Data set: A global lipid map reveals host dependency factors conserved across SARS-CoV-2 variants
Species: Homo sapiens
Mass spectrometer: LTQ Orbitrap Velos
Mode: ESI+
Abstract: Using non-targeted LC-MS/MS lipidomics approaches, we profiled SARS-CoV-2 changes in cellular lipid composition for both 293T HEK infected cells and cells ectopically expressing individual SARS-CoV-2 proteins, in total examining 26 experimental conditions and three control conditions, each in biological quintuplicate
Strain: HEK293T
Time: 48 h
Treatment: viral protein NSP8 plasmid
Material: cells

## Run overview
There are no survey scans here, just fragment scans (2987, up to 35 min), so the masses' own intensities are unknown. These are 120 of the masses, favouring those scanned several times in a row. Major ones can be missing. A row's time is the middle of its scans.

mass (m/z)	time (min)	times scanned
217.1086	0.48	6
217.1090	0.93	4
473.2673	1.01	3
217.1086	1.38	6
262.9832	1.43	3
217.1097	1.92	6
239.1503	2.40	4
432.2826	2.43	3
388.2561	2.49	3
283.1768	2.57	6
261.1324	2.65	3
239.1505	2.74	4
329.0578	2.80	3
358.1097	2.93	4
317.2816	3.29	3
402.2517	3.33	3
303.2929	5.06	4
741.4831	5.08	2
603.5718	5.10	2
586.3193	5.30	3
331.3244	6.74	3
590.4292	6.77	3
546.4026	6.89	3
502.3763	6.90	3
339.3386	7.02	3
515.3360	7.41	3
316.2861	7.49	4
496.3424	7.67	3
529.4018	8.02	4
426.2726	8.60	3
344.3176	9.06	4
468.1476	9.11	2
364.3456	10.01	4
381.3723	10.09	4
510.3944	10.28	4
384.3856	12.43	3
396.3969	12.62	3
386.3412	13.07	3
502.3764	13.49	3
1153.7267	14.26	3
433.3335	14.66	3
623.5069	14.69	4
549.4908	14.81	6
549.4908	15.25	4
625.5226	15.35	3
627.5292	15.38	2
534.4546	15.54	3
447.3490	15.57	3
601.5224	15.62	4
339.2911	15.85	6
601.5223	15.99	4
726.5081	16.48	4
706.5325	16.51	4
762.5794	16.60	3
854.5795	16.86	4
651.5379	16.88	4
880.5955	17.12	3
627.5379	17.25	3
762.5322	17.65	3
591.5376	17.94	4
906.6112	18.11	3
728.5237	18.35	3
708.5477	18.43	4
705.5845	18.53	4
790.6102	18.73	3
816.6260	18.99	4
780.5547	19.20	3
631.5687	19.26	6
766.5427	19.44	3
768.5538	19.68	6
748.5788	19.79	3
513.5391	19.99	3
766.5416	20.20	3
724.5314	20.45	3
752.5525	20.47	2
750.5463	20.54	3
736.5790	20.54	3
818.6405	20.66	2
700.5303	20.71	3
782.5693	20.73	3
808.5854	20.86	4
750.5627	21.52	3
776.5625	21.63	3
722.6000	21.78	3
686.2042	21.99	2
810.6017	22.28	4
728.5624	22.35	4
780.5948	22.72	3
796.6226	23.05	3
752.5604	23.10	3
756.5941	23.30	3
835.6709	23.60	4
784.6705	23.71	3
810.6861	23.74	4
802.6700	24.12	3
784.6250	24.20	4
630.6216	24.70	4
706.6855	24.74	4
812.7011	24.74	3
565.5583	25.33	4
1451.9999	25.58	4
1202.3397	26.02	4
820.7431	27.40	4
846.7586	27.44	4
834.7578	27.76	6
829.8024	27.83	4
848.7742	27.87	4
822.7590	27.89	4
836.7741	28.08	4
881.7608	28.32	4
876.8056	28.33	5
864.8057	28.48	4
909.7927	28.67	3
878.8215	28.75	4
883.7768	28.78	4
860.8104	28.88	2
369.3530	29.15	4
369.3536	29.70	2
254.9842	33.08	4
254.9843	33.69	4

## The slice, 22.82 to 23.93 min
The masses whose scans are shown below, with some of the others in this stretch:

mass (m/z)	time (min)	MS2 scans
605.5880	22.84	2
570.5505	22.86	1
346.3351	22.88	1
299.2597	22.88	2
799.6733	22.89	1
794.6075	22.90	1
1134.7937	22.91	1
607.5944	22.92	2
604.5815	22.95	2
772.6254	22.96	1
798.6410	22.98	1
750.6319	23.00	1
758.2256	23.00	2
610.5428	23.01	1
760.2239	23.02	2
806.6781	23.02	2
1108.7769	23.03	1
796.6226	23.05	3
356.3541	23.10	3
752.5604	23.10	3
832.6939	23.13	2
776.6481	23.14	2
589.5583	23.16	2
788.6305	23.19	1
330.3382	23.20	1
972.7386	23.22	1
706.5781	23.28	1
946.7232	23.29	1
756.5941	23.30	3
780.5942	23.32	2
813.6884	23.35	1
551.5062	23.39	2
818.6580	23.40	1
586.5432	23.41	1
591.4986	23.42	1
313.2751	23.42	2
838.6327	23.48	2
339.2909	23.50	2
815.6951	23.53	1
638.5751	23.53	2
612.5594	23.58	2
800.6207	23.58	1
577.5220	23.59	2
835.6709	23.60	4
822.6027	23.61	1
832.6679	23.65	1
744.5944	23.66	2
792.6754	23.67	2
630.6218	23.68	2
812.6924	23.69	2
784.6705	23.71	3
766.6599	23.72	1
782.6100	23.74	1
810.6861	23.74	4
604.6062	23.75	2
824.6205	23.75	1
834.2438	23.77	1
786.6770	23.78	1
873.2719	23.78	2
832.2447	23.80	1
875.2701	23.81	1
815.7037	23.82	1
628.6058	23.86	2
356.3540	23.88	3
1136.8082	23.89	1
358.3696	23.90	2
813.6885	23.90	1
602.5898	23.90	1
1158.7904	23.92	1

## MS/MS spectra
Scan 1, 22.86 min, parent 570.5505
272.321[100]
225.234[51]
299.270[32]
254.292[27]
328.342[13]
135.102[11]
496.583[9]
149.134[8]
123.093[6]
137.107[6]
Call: Best ion formula, uncertain: C35H72NO4+. A better scan would help confirm this. Much of the strong signal is not assigned to this ion.

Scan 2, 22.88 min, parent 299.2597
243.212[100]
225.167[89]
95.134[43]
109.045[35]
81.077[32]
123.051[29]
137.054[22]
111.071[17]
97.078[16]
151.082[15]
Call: The ion is C18H35O3+. Much of the strong signal is not assigned to this ion.

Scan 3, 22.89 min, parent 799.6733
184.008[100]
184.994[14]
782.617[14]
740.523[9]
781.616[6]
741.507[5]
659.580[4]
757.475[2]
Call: Ion C46H92N2O6P+, likely [M+H]+ of C46H91N2O6P; structure open. A better scan would help confirm this. Estimated probability 0.78.

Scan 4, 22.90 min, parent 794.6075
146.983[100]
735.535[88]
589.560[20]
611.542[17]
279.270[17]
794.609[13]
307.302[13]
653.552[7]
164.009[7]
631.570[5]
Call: Tentatively the lipid PC O-36:2 (C44H86NO7P, [M+Na]+). Estimated probability 0.65.
Peaks: 794.609 C44H86NNaO7P+ (precursor) | 735.535 C41H77NaO7P+ (C3H9N lost) | 631.570 C41H75O4+ | 589.560 C39H73O3+ | 307.302 C21H39O+ | 279.270 C19H35O+ | 164.009 C2H8NNaO4P+ | 146.983 C2H5NaO4P+

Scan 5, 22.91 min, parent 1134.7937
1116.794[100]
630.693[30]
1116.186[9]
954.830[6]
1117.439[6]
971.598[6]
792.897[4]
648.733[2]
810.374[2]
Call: Best ion formula, uncertain: C60H112NO18+.

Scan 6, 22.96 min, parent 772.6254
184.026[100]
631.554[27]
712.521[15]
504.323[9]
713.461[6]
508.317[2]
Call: Comes out with scan 4, and together they fit one molecule, C44H86NO7P, as [M+Na]+ there and [M+H]+ here. The ion is then C44H87NO7P+.

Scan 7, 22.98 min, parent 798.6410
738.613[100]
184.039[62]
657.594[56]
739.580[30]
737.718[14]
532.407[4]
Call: The ion is C46H89NO7P+. A better scan would help confirm this.

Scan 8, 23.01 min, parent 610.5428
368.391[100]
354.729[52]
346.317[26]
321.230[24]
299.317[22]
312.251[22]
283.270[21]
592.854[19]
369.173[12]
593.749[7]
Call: The ion is C37H72NO5+. A better scan would help confirm this.

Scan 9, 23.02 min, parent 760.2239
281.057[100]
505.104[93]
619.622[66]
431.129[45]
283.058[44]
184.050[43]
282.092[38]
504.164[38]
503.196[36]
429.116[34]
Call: Likely siloxane background ion. A better scan would help confirm this. Estimated probability 0.93.

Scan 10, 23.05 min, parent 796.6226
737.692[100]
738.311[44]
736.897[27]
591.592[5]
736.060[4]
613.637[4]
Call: Best ion formula, uncertain: C44H88NNaO7P+. A better scan would help confirm this. Much of the strong signal is not assigned to this ion.

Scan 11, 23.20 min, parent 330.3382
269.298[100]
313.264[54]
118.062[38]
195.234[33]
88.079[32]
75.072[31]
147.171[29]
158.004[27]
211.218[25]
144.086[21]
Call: Best ion formula, uncertain: C20H44NO2+. Much of the strong signal is not assigned to this ion.

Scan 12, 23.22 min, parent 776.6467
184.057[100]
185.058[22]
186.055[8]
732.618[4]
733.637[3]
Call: Best ion formula, uncertain: C44H89NO7P+. What was isolated is the M+2 isotope of that ion.

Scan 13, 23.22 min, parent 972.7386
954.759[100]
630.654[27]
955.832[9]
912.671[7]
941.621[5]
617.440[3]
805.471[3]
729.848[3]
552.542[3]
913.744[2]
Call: Best ion formula, uncertain: C54H102NO13+. A better scan would help confirm this.

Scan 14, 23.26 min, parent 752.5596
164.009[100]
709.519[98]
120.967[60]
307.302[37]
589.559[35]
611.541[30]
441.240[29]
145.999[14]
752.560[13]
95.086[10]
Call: Best ion formula, uncertain: C41H80NNaO7P+. A better scan would help confirm this. Estimated probability 0.73.
Peaks: 752.560 C41H80NNaO7P+ (precursor) | 709.519 C39H75NaO7P+ (C2H5N lost) | 611.541 C39H72NaO3+ | 589.559 C39H73O3+ | 441.240 C21H39NaO6P+ | 307.302 C21H39O+ | 164.009 C2H8NNaO4P+ | 145.999 C2H6NNaO3P+ | 95.086 C7H11+

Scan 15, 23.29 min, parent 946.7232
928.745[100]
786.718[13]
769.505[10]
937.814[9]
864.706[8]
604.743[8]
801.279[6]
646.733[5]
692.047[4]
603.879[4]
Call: Best ion formula, uncertain: C52H100NO13+. A better scan would help confirm this. Much of the strong signal is not assigned to this ion.

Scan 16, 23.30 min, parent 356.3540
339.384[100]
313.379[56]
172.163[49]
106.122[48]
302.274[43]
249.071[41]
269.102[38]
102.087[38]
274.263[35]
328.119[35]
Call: The ion is C22H46NO2+.

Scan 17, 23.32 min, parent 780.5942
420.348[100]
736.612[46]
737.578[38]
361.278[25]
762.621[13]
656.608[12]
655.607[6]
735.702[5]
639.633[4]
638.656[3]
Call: Best ion formula, uncertain: C45H83NO7P+.

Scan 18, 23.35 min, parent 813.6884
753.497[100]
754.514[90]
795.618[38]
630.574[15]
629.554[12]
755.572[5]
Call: The ion is C47H94N2O6P+. A better scan would help confirm this. Much of the strong signal is not assigned to this ion.

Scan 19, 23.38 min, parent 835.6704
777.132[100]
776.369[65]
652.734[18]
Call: Best ion formula, uncertain: C47H93N2NaO6P+. A better scan would help confirm this. Much of the strong signal is not assigned to this ion.

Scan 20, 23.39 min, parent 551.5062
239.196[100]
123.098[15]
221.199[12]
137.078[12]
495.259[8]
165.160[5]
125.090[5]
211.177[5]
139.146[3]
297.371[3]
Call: The ion is C35H67O4+. A better scan would help confirm this. Much of the strong signal is not assigned to this ion.

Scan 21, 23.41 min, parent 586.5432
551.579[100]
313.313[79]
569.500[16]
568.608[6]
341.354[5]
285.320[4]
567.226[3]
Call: The ion is C35H72NO5+. A better scan would help confirm this. Much of the strong signal is not assigned to this ion.

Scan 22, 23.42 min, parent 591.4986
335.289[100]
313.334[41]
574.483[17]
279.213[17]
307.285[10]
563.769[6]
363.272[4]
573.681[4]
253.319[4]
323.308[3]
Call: The ion is C35H68NaO5+. Another ion of the same compound would help confirm this.

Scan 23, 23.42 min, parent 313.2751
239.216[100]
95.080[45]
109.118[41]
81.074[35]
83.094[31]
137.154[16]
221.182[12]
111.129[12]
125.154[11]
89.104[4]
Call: The ion is C19H37O3+. A better scan would help confirm this. Much of the strong signal is not assigned to this ion.

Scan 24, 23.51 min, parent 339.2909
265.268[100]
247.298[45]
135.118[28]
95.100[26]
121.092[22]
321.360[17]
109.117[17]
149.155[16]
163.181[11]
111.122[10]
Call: The ion is C21H39O3+. A better scan would help confirm this. Much of the strong signal is not assigned to this ion.

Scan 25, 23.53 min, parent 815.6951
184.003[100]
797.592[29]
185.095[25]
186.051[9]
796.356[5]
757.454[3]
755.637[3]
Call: Best ion formula, uncertain: C47H94N2O6P+. What was isolated is the M+2 isotope of that ion. Estimated probability 0.59.

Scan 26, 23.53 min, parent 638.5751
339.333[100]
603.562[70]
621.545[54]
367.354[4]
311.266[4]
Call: The ion is C39H76NO5+. A better scan would help confirm this.

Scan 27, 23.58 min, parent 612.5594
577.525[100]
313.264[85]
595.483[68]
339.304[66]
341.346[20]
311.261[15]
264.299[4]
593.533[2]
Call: The ion is C37H74NO5+.

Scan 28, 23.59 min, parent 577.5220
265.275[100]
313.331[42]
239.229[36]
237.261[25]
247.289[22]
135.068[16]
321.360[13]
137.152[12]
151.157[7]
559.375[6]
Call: Best ion formula, uncertain: C37H69O4+. A better scan would help confirm this. Much of the strong signal is not assigned to this ion.

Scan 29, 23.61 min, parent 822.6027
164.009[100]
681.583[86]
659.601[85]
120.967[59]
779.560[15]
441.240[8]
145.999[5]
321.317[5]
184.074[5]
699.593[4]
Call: Ion C45H86NNaO8P+, likely [M+Na]+ of C45H86NO8P; structure open. Estimated probability 0.89. Class: Glycerophospholipids.
Peaks: 779.560 C43H81NaO8P+ (C2H5N lost) | 699.593 C43H80NaO5+ | 681.583 C43H78NaO4+ | 659.601 C43H79O4+ | 441.240 C21H39NaO6P+ | 321.317 C22H41O+ | 164.009 C2H8NNaO4P+ | 145.999 C2H6NNaO3P+

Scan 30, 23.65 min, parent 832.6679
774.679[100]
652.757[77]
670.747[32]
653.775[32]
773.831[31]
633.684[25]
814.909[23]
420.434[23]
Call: Best ion formula, uncertain: C48H91NNaO8+. Another ion of the same compound would help confirm this.

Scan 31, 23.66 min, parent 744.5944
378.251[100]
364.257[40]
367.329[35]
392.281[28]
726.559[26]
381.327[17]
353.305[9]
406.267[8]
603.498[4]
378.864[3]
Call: Best ion formula, uncertain: C42H83NO7P+.

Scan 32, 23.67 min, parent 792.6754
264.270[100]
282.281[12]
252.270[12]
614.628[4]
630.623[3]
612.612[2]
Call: Likely the lipid HexCer 42:2;O2 (C48H91NO8, [M+H-H2O]+). Estimated probability 0.82.
Peaks: 614.628 C42H80NO+ | 282.281 C18H36NO+ | 264.270 C18H34N+ | 252.270 C17H34N+

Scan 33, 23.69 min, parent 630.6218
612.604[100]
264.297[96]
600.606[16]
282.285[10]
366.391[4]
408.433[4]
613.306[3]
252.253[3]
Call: The ion is C42H80NO2+. A better scan would help confirm this.

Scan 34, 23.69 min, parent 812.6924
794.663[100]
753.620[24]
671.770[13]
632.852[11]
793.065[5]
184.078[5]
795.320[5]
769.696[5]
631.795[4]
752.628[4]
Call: Best ion formula, uncertain: C48H92NO8+. What was isolated is the M+2 isotope of that ion.

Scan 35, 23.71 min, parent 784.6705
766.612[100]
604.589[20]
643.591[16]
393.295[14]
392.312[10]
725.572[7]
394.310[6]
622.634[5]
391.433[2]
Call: Best ion formula, uncertain: C46H90NO8+. A better scan would help confirm this. Much of the strong signal is not assigned to this ion.

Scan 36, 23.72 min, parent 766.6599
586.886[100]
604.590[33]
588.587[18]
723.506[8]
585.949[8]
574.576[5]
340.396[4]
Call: Best ion formula, uncertain: C46H88NO7+. A better scan would help confirm this. Much of the strong signal is not assigned to this ion.

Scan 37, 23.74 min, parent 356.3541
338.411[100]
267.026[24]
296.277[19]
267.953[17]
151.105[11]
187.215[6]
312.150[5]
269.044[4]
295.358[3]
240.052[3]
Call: The ion is C22H46NO2+. Much of the strong signal is not assigned to this ion.

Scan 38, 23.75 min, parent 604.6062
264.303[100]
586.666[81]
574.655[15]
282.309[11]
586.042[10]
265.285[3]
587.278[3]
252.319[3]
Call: Best ion formula, uncertain: C40H78NO2+. A better scan would help confirm this. Much of the strong signal is not assigned to this ion.

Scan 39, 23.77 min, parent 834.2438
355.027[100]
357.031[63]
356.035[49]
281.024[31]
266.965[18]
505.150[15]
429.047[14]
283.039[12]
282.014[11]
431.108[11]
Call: Likely siloxane background ion. A better scan would help confirm this. Estimated probability 0.93.

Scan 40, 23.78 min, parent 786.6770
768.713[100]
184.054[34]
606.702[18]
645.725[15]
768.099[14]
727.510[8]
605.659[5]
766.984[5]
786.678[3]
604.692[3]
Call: Best ion formula, uncertain: C46H90NO8+. What was isolated is the M+2 isotope of that ion.

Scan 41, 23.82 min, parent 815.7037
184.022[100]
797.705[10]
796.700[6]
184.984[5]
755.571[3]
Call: Best ion formula, uncertain: C47H96N2O6P+. A better scan would help confirm this. Much of the strong signal is not assigned to this ion.

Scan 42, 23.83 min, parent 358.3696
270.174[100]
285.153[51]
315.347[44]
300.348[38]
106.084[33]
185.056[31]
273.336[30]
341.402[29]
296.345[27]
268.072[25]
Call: The ion is C22H48NO2+.

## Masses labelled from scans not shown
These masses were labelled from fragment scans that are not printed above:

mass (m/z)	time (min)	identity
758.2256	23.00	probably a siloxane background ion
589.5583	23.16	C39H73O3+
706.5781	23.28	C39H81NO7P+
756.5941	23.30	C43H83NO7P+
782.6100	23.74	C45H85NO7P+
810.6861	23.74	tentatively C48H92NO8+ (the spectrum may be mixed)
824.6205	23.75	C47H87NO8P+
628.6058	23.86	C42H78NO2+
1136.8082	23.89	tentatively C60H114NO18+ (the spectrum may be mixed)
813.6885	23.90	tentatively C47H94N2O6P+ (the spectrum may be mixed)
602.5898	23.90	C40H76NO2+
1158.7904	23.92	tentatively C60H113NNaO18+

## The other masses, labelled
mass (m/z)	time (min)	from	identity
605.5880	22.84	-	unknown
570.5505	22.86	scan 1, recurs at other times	tentatively C35H72NO4+ (the spectrum may be mixed) (perhaps background, or a peak's tail)
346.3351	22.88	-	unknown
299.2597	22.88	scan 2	probably C18H35O3+ (the spectrum may be mixed)
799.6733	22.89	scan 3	probably C46H91N2O6P [M+H]+
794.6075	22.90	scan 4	tentatively PC O-36:2, C44H86NO7P [M+Na]+
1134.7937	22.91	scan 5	tentatively C60H112NO18+
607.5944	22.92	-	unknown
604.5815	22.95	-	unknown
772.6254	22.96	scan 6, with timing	probably [M+H]+ of the molecule that gives 794.6075 (tentatively PC O-36:2)
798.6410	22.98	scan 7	probably C46H89NO7P+
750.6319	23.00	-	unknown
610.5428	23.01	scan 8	probably C37H72NO5+
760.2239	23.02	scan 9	probably a siloxane background ion
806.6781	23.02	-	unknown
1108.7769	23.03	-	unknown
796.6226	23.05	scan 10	tentatively C44H88NNaO7P+ (the spectrum may be mixed)
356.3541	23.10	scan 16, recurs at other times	probably C22H46NO2+ (perhaps background, or a peak's tail)
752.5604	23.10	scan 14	tentatively C41H80NNaO7P+
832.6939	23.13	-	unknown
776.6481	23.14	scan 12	perhaps an isotope peak of C44H89NO7P+
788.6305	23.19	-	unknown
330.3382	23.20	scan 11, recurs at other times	tentatively C20H44NO2+ (the spectrum may be mixed) (perhaps background, or a peak's tail)
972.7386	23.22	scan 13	tentatively C54H102NO13+
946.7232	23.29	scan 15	tentatively C52H100NO13+ (the spectrum may be mixed)
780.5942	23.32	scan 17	tentatively C45H83NO7P+
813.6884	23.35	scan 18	probably C47H94N2O6P+ (the spectrum may be mixed)
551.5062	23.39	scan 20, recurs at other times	probably C35H67O4+ (the spectrum may be mixed) (perhaps background, or a peak's tail)
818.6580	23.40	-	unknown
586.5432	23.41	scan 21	probably C35H72NO5+ (the spectrum may be mixed)
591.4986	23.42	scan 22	probably C35H68NaO5+
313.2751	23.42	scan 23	probably C19H37O3+ (the spectrum may be mixed)
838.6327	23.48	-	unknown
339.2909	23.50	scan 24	probably C21H39O3+ (the spectrum may be mixed)
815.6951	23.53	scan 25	perhaps an isotope peak of C47H94N2O6P+
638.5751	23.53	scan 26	probably C39H76NO5+
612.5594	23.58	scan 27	probably C37H74NO5+
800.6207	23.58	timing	probably [M+H]+ of the molecule that gives 822.6027 (C45H86NO8P)
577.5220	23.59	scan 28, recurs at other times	tentatively C37H69O4+ (the spectrum may be mixed) (perhaps background, or a peak's tail)
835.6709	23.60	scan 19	tentatively C47H93N2NaO6P+ (the spectrum may be mixed)
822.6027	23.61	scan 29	probably C45H86NO8P [M+Na]+
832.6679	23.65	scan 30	tentatively C48H91NNaO8+
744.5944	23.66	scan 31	tentatively C42H83NO7P+
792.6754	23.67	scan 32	likely HexCer 42:2;O2, C48H91NO8 [M+H-H2O]+
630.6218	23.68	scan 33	probably C42H80NO2+
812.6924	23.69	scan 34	perhaps an isotope peak of C48H92NO8+
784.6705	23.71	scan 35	tentatively C46H90NO8+ (the spectrum may be mixed)
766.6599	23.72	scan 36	tentatively C46H88NO7+ (the spectrum may be mixed)
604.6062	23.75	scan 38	tentatively C40H78NO2+ (the spectrum may be mixed)
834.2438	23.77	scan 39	probably a siloxane background ion
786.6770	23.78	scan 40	perhaps an isotope peak of C46H90NO8+
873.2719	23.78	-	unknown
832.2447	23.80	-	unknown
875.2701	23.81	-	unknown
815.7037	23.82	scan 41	tentatively C47H96N2O6P+ (the spectrum may be mixed)
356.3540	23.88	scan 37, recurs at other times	probably C22H46NO2+ (the spectrum may be mixed) (perhaps background, or a peak's tail)
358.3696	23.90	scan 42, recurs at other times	probably C22H48NO2+ (perhaps background, or a peak's tail)

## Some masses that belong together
- At 22.90 min, 2 masses probably come from one molecule, tentatively PC O-36:2 (C44H86NO7P): 794.6075 [M+Na]+ and 772.6254 [M+H]+.
- At 23.61 min, 2 masses probably come from one molecule, C45H86NO8P: 822.6027 [M+Na]+ and 800.6207 [M+H]+.